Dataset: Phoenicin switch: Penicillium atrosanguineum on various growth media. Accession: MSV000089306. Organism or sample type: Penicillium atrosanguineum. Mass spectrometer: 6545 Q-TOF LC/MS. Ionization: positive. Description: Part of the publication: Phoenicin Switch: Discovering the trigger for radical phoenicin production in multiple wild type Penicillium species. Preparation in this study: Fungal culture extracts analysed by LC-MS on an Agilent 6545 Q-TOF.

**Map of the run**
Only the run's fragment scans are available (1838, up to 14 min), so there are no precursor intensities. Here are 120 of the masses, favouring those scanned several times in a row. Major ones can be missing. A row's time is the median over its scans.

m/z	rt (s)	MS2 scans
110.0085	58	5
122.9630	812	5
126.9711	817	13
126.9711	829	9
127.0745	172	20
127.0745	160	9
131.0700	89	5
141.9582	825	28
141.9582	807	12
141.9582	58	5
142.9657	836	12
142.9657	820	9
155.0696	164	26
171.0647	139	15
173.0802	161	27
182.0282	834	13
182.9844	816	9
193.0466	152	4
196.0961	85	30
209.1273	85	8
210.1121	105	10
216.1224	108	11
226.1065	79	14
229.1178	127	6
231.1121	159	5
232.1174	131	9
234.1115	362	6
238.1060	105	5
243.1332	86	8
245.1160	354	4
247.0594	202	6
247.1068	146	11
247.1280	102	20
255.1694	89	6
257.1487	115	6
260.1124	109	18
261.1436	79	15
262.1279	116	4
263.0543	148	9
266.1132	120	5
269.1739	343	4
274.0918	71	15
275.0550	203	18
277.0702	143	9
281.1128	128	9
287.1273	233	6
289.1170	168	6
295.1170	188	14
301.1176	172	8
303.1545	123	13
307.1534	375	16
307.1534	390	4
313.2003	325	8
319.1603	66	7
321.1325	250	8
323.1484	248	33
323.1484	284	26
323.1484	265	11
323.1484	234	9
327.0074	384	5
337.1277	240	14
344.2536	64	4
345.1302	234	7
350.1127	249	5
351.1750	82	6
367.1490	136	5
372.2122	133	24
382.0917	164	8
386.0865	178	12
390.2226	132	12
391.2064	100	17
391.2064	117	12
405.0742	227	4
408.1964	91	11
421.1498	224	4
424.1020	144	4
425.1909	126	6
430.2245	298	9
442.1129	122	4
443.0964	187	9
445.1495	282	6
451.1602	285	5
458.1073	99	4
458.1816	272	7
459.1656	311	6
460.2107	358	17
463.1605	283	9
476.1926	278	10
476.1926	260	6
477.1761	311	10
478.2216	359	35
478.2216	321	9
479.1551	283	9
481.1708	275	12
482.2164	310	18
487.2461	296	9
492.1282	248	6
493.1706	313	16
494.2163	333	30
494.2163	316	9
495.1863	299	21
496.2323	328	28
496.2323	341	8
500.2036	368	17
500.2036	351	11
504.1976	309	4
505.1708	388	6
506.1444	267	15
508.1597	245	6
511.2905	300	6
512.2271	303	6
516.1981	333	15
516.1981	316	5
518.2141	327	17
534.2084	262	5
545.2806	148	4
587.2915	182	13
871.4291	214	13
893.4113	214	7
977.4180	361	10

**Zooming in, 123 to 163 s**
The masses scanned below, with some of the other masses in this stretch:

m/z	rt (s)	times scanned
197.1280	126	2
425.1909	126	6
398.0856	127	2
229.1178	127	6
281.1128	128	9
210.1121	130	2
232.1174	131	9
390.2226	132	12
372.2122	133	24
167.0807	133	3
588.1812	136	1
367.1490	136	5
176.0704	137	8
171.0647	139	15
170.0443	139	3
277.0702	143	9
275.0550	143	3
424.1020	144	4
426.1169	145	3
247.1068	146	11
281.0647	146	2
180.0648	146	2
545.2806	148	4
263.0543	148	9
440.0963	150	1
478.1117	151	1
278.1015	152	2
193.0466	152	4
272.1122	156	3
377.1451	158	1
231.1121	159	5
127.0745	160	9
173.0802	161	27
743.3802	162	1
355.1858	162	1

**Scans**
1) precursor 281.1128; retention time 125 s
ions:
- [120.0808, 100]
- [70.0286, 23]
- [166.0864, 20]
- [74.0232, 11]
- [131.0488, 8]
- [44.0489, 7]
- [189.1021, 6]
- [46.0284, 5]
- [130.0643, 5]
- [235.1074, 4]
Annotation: [M+H]+ of C13H16N2O5. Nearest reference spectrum Asp-Phe, NC(CC(=O)O)C(=O)NC(Cc1ccccc1)C(=O)O; the fit is partial, so an isomer is as likely. Compound class: Organic acids and derivatives > Carboxylic acids and derivatives.
Peak assignments: 46.0284 CH4NO+; 70.0286 C3H4NO+; 120.0808 C8H10N+; 130.0643 C9H8N+; 131.0488 C9H7O+; 166.0864 C9H12NO2+; 189.1021 C11H13N2O+; 235.1074 C12H15N2O3+

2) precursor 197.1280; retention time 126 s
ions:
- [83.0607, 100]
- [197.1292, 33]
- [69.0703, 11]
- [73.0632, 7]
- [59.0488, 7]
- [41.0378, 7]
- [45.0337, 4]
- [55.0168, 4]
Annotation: Ion formula C10H17N2O2+; adduct and structure open. Class: Carboxylic acids and derivatives.
Peak assignments: 41.0378 C3H5+; 45.0337 C2H5O+; 55.0168 C3H3O+; 59.0488 C3H7O+; 69.0703 C5H9+; 83.0607 C4H7N2+; 197.1292 C10H17N2O2+ (precursor)

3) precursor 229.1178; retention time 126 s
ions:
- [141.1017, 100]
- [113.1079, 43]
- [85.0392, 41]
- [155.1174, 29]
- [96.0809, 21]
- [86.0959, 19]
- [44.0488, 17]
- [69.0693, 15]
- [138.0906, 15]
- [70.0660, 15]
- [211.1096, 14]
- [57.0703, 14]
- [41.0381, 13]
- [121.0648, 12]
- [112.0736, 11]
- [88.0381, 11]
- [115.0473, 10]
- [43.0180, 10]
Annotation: Ion C10H17N2O4+, likely [M+H]+ of C10H16N2O4; structure open. Class: Carboxylic acids and derivatives.
Chance of each structure for C10H16N2O4 [M+H]+: 2-(5-butan-2-yl-3,6-dioxopiperazin-2-yl)acetic acid, CCC(C)C1NC(=O)C(CC(=O)O)NC1=O (in silico), p=10%; CC(C)CC1NC(=O)C(CC(=O)O)NC1=O, p=9%; something else, p=81%
Peak assignments: 41.0381 C3H5+; 43.0180 C2H3O+; 44.0488 C2H6N+; 57.0703 C4H9+; 69.0693 C5H9+; 70.0660 C4H8N+; 85.0392 C3H5N2O+; 86.0959 C5H12N+; 96.0809 C6H10N+; 113.1079 C6H13N2+; 121.0648 C8H9O+; 138.0906 C8H12NO+; 141.1017 C7H13N2O+; 155.1174 C8H15N2O+

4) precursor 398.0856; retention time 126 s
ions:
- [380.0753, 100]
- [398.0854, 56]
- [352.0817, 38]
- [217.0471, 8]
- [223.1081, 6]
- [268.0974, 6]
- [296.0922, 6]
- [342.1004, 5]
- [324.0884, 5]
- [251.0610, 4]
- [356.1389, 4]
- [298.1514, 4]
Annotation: Tentative composition C20H16NO8+.
Peak assignments: 268.0974 C16H14NO3+; 296.0922 C17H14NO4+; 324.0884 C18H14NO5+; 352.0817 C19H14NO6+; 380.0753 C20H14NO7+; 398.0854 C20H16NO8+ (precursor)

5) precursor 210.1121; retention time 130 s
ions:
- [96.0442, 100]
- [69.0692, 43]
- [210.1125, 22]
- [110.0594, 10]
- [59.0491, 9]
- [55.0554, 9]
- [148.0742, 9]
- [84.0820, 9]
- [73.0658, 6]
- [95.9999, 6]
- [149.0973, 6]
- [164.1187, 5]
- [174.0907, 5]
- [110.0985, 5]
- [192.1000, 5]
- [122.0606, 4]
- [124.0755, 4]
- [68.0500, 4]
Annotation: Tentative composition C11H16NO3+.
Chance of each structure for C11H15NO3 [M+H]+: 6-(4-oxo-1-pyridinyl)hexanoic acid, O=C(O)CCCCCn1ccc(=O)cc1, p=11%; 6-pyridin-3-yloxyhexanoic acid, O=C(O)CCCCCOc1cccnc1, p=5%; something else, p=84%
Peak assignments: 59.0491 C3H7O+; 68.0500 C4H6N+; 69.0692 C5H9+; 73.0658 C4H9O+; 96.0442 C5H6NO+; 110.0594 C6H8NO+; 122.0606 C7H8NO+; 124.0755 C7H10NO+; 174.0907 C11H12NO+; 210.1125 C11H16NO3+ (precursor)

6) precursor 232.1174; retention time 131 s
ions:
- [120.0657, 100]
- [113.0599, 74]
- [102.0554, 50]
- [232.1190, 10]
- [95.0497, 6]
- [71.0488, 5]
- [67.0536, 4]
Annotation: Ion formula C10H18NO5+; adduct and structure open.
Peak assignments: 67.0536 C5H7+; 71.0488 C4H7O+; 95.0497 C6H7O+; 102.0554 C4H8NO2+; 113.0599 C6H9O2+; 120.0657 C4H10NO3+; 232.1190 C10H18NO5+ (precursor)

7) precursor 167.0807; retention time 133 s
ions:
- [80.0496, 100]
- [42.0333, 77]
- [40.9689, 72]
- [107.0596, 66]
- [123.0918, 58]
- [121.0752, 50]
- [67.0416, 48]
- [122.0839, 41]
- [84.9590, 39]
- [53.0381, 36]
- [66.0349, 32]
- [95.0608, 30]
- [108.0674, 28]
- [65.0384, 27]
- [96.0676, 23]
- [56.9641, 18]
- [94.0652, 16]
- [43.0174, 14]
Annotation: Ion formula C8H11N2O2+; adduct and structure open.
Peak assignments: 42.0333 C2H4N+; 43.0174 C2H3O+; 53.0381 C4H5+; 65.0384 C5H5+; 80.0496 C5H6N+; 94.0652 C6H8N+; 95.0608 C5H7N2+; 107.0596 C6H7N2+; 108.0674 C6H8N2+•; 121.0752 C7H9N2+; 122.0839 C7H10N2+•; 123.0918 C7H11N2+

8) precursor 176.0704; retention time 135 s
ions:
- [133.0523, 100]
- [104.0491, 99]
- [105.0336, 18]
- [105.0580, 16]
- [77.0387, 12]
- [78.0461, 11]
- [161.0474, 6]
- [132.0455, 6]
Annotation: Ion C10H10NO2+, likely [M+H]+ of C10H9NO2; structure open.
Peak assignments: 77.0387 C6H5+; 78.0461 C6H6+•; 104.0491 C7H6N+; 105.0336 C7H5O+; 105.0580 C7H7N+•; 133.0523 C8H7NO+•

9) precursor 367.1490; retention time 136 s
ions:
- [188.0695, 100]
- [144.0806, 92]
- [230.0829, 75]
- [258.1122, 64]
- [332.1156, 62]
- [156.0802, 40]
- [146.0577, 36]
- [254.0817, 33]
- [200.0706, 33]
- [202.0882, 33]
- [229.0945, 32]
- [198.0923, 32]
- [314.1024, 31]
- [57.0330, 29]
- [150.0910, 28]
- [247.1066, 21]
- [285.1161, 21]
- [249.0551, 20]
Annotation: Ion C17H23N2O7+, likely [M+H]+ of C17H22N2O7; structure open.
Chance of each structure for C17H22N2O7 [M+H]+: 1-beta-D-Glucopyranosyl-L-tryptophan, NC(Cc1cn(C2OC(CO)C(O)C(O)C2O)c2ccccc12)C(=O)O, p=32%; Tryptophan 2-C-mannoside, NC(Cc1c(C2OC(CO)C(O)C(O)C2O)[nH]c2ccccc12)C(=O)O, p=5%; something else, p=63%
Peak assignments: 57.0330 C3H5O+; 144.0806 C10H10N+; 150.0910 C9H12NO+; 156.0802 C11H10N+; 188.0695 C11H10NO2+; 198.0923 C13H12NO+; 200.0706 C12H10NO2+; 229.0945 C10H15NO5+•; 230.0829 C16H10N2+•; 247.1066 C13H15N2O3+; 249.0551 C16H9O3+; 254.0817 C15H12NO3+; 258.1122 C15H16NO3+; 314.1024 C17H16NO5+

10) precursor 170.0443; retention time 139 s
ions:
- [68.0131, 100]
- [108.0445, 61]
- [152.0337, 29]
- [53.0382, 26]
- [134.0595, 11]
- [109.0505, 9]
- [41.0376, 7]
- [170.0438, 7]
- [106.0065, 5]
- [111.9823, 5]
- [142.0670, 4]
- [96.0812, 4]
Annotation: Ion C7H8NO4+, likely [M+H]+ of C7H7NO4; structure open.
Peak assignments: 41.0376 C3H5+; 53.0382 C4H5+; 68.0131 C3H2NO+; 108.0445 C6H6NO+; 152.0337 C7H6NO3+; 170.0438 C7H8NO4+ (precursor)

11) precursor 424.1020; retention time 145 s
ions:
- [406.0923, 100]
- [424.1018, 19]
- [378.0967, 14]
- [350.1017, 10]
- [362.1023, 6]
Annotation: Ion C22H18NO8+, likely [M+H]+ of C22H17NO8; structure open.
Peak assignments: 350.1017 C20H16NO5+; 362.1023 C21H16NO5+; 378.0967 C21H16NO6+; 406.0923 C22H16NO7+; 424.1018 C22H18NO8+ (precursor)

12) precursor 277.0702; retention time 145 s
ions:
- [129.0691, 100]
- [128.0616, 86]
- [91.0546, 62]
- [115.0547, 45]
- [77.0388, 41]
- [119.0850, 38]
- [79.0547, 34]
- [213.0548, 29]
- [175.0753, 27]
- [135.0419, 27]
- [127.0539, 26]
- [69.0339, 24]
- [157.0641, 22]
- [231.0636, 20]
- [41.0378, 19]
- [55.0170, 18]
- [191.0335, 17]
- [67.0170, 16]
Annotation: C14H13O6+ fits the precursor's mass; [M+H]+ of C14H12O6. Structure not assigned.
Peak assignments: 41.0378 C3H5+; 55.0170 C3H3O+; 67.0170 C4H3O+; 69.0339 C4H5O+; 77.0388 C6H5+; 79.0547 C6H7+; 91.0546 C7H7+; 115.0547 C9H7+; 127.0539 C10H7+; 128.0616 C10H8+•; 129.0691 C10H9+; 157.0641 C11H9O+; 175.0753 C11H11O2+; 191.0335 C10H7O4+; 213.0548 C13H9O3+; 231.0636 C13H11O4+

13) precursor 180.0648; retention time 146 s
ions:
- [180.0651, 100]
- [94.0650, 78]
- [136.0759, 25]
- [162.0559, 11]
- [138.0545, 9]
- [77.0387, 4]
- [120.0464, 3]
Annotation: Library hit: 4-Acetamidobenzoic acid; C9H9NO3; [M+H]+; CC(=O)Nc1ccc(C(=O)O)cc1. Compound class: Benzene and substituted derivatives.
Peak assignments: 77.0387 C6H5+ phenyl; 94.0650 C6H8N+; 136.0759 C8H10NO+; 138.0545 C7H8NO2+; 162.0559 C9H8NO2+; 180.0651 C9H10NO3+ (precursor)

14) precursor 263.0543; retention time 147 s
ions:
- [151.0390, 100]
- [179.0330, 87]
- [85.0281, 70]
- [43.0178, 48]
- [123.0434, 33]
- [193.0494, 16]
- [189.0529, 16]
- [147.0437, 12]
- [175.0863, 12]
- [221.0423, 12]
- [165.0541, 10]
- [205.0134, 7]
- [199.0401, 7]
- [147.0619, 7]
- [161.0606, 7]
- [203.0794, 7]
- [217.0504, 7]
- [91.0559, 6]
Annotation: Tentative composition C13H11O6+.
Peak assignments: 43.0178 C2H3O+; 85.0281 C4H5O2+; 123.0434 C7H7O2+; 147.0437 C9H7O2+; 151.0390 C8H7O3+; 161.0606 C10H9O2+; 165.0541 C9H9O3+; 179.0330 C9H7O4+; 193.0494 C10H9O4+; 199.0401 C12H7O3+; 217.0504 C12H9O4+

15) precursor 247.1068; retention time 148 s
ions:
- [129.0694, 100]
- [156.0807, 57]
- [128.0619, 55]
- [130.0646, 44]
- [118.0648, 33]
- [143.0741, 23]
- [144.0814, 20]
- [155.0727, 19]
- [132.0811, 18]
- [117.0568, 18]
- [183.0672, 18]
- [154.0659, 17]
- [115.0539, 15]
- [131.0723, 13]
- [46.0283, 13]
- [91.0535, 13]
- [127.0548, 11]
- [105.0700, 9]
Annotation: Ion C13H15N2O3+, likely [M+H]+ of C13H14N2O3; structure open.
Chance of each structure for C13H14N2O3 [M+H]+: O=C(O)C1Cc2c([nH]c3ccccc23)C(CO)N1, p=44%; 3-(3-acetylindol-3-yl)-2-aminopropanoic acid, CC(=O)C1(CC(N)C(=O)O)C=Nc2ccccc21, p=10%; 3-[amino(1H-indol-3-yl)methyl]oxetane-3-carboxylic acid, NC(c1c[nH]c2ccccc12)C1(C(=O)O)COC1, p=3%; 2-amino-2-[3-(1H-indol-3-yl)oxetan-3-yl]acetic acid, NC(C(=O)O)C1(c2c[nH]c3ccccc23)COC1, p=3%; 3-amino-5-(hydroxymethyl)-4-(1H-indol-3-yl)oxolan-2-one, NC1C(=O)OC(CO)C1c1c[nH]c2ccccc12, p=3%; something else, p=37%
Peak assignments: 46.0283 CH4NO+; 91.0535 C7H7+; 105.0700 C8H9+; 115.0539 C9H7+; 117.0568 C8H7N+•; 118.0648 C8H8N+; 127.0548 C10H7+; 128.0619 C10H8+•; 129.0694 C10H9+; 130.0646 C9H8N+; 132.0811 C9H10N+; 144.0814 C10H10N+; 154.0659 C11H8N+; 155.0727 C11H9N+•; 156.0807 C11H10N+; 183.0672 C12H9NO+•

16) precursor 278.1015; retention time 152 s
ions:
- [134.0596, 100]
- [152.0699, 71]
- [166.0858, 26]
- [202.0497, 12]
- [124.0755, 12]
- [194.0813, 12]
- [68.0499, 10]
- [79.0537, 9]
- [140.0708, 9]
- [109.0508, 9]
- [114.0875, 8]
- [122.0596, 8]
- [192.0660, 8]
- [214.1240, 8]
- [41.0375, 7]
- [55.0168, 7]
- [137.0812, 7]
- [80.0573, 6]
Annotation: Ion C14H16NO5+, likely [M+H]+ of C14H15NO5; structure open.
Peak assignments: 41.0375 C3H5+; 55.0168 C3H3O+; 68.0499 C4H6N+; 79.0537 C6H7+; 122.0596 C7H8NO+; 124.0755 C7H10NO+; 134.0596 C8H8NO+; 140.0708 C7H10NO2+; 152.0699 C8H10NO2+; 166.0858 C9H12NO2+; 192.0660 C10H10NO3+; 194.0813 C10H12NO3+; 202.0497 C11H8NO3+

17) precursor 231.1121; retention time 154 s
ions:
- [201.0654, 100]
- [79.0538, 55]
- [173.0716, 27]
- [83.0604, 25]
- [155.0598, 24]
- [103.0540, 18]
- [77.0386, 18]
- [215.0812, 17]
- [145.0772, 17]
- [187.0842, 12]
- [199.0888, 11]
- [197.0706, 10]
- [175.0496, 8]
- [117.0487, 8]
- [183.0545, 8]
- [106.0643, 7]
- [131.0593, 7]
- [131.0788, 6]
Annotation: Ion formula C13H15N2O2+; adduct and structure open.
Peak assignments: 77.0386 C6H5+; 79.0538 C6H7+; 83.0604 C4H7N2+; 103.0540 C8H7+; 106.0643 C7H8N+; 131.0593 C8H7N2+; 155.0598 C10H7N2+; 173.0716 C10H9N2O+; 175.0496 C9H7N2O2+; 183.0545 C11H7N2O+; 197.0706 C12H9N2O+; 201.0654 C11H9N2O2+; 215.0812 C12H11N2O2+

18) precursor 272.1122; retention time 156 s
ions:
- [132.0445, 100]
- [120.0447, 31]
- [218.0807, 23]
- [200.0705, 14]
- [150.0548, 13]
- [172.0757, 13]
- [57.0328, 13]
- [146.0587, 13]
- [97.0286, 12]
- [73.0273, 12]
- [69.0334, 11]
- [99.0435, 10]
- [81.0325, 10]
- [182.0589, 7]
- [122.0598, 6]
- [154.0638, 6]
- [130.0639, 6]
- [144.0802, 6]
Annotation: Likely O=C(O)c1ccccc1NCC(O)C(O)C(O)CO (C12H17NO6, [M+H]+). Class: Benzene and substituted derivatives.
Chance of each structure for C12H17NO6 [M+H]+: O=C(O)c1ccccc1NCC(O)C(O)C(O)CO, p=71%; something else, p=29%
Peak assignments: 57.0328 C3H5O+; 69.0334 C4H5O+; 73.0273 C3H5O2+; 81.0325 C5H5O+; 97.0286 C5H5O2+; 99.0435 C5H7O2+; 120.0447 C7H6NO+; 122.0598 C7H8NO+; 132.0445 C8H6NO+; 144.0802 C10H10N+; 150.0548 C8H8NO2+; 172.0757 C11H10NO+; 182.0589 C12H8NO+; 200.0705 C12H10NO2+; 218.0807 C12H12NO3+

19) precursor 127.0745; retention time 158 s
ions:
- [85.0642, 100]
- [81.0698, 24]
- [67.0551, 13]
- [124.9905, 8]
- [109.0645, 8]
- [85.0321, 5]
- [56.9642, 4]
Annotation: Ion formula C7H11O2+; adduct and structure open.
Peak assignments: 67.0551 C5H7+; 81.0698 C6H9+; 85.0642 C5H9O+; 109.0645 C7H9O+

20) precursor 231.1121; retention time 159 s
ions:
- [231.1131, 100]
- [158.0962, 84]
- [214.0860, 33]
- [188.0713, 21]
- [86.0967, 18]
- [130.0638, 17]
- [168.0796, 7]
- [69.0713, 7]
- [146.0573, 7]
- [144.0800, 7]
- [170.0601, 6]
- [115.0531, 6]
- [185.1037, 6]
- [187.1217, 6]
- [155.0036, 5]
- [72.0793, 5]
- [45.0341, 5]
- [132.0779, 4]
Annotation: [M+H]+ of C13H14N2O2. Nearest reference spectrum Tetrahydroharman-3-carboxylic acid, CC1NC(C(=O)O)Cc2c1[nH]c1ccccc21; the fit is partial, so an isomer is as likely.
Peak assignments: 144.0800 C10H10N+; 158.0962 C11H12N+; 168.0796 C12H10N+; 170.0601 C11H8NO+; 187.1217 C12H15N2+; 188.0713 C11H10NO2+; 214.0860 C13H12NO2+; 231.1131 C13H15N2O2+ (precursor)

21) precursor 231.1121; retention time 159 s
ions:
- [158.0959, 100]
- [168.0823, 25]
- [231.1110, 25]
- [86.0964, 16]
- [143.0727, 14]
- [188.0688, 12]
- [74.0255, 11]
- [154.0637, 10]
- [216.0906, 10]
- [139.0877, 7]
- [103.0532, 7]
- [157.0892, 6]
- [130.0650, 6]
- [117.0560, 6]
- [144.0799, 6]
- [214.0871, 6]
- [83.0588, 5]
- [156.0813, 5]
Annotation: Tentative: Tetrahydroharman-3-carboxylic acid (C13H14N2O2, [M+H]+), CC1NC(C(=O)O)Cc2c1[nH]c1ccccc21, or a close isomer.
Peak assignments: 130.0650 C9H8N+; 143.0727 C10H9N+•; 144.0799 C10H10N+; 156.0813 C11H10N+; 158.0959 C11H12N+; 214.0871 C13H12NO2+; 231.1110 C13H15N2O2+ (precursor)

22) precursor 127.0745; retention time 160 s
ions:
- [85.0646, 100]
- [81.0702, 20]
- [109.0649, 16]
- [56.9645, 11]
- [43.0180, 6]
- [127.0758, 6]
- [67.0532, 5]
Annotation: Ion formula C7H11O2+; adduct and structure open.
Peak assignments: 43.0180 C2H3O+; 67.0532 C5H7+; 81.0702 C6H9+; 85.0646 C5H9O+; 109.0649 C7H9O+; 127.0758 C7H11O2+ (precursor)

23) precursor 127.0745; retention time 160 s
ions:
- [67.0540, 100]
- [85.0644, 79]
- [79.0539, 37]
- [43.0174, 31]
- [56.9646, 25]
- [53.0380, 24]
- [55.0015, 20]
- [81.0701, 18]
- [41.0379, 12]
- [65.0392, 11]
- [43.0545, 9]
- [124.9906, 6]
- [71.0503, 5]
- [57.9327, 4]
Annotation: Ion formula C7H11O2+; adduct and structure open.
Peak assignments: 41.0379 C3H5+; 43.0174 C2H3O+; 43.0545 C3H7+; 53.0380 C4H5+; 65.0392 C5H5+; 67.0540 C5H7+; 79.0539 C6H7+; 81.0701 C6H9+; 85.0644 C5H9O+

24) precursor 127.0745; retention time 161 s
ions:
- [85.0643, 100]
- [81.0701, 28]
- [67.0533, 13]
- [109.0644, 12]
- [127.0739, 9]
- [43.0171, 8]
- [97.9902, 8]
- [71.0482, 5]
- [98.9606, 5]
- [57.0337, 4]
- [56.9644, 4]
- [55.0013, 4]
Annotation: Ion formula C7H11O2+; adduct and structure open.
Peak assignments: 43.0171 C2H3O+; 57.0337 C3H5O+; 67.0533 C5H7+; 71.0482 C4H7O+; 81.0701 C6H9+; 85.0643 C5H9O+; 109.0644 C7H9O+; 127.0739 C7H11O2+ (precursor)

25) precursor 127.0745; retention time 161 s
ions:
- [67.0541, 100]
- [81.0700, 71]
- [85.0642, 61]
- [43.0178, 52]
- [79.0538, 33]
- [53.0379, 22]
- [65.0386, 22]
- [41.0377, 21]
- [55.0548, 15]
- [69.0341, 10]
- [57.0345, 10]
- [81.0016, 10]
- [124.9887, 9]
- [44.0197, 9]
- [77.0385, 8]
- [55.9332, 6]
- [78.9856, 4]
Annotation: Ion formula C7H11O2+; adduct and structure open.
Peak assignments: 41.0377 C3H5+; 43.0178 C2H3O+; 53.0379 C4H5+; 55.0548 C4H7+; 57.0345 C3H5O+; 65.0386 C5H5+; 67.0541 C5H7+; 69.0341 C4H5O+; 77.0385 C6H5+; 79.0538 C6H7+; 81.0700 C6H9+; 85.0642 C5H9O+

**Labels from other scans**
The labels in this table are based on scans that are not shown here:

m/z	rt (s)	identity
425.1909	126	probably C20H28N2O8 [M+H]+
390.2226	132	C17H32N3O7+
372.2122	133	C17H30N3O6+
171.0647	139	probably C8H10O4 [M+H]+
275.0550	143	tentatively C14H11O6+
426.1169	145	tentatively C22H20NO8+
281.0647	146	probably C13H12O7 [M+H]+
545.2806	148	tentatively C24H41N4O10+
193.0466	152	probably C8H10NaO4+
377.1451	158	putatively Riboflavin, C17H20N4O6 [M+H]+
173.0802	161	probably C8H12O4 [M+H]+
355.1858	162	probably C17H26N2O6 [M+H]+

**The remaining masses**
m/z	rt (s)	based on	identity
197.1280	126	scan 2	C10H17N2O2+
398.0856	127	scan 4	tentatively C20H16NO8+
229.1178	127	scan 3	probably C10H16N2O4 [M+H]+
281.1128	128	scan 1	tentatively Asp-Phe or an isomer, C13H16N2O5 [M+H]+
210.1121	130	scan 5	tentatively C11H16NO3+
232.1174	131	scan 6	C10H18NO5+
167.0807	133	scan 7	C8H11N2O2+
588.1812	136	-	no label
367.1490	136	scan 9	probably C17H22N2O7 [M+H]+
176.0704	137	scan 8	probably C10H9NO2 [M+H]+
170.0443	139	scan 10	probably C7H7NO4 [M+H]+
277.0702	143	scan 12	probably C14H12O6 [M+H]+
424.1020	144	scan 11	probably C22H17NO8 [M+H]+
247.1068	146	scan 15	probably C13H14N2O3 [M+H]+
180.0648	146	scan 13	putatively 4-Acetamidobenzoic acid, C9H9NO3 [M+H]+
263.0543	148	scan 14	tentatively C13H11O6+
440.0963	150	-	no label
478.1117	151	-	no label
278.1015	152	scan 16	probably C14H15NO5 [M+H]+
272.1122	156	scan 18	likely O=C(O)c1ccccc1NCC(O)C(O)C(O)CO, C12H17NO6 [M+H]+
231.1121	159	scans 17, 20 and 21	tentatively Tetrahydroharman-3-carboxylic acid or an isomer, C13H14N2O2 [M+H]+
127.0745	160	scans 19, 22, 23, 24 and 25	C7H11O2+
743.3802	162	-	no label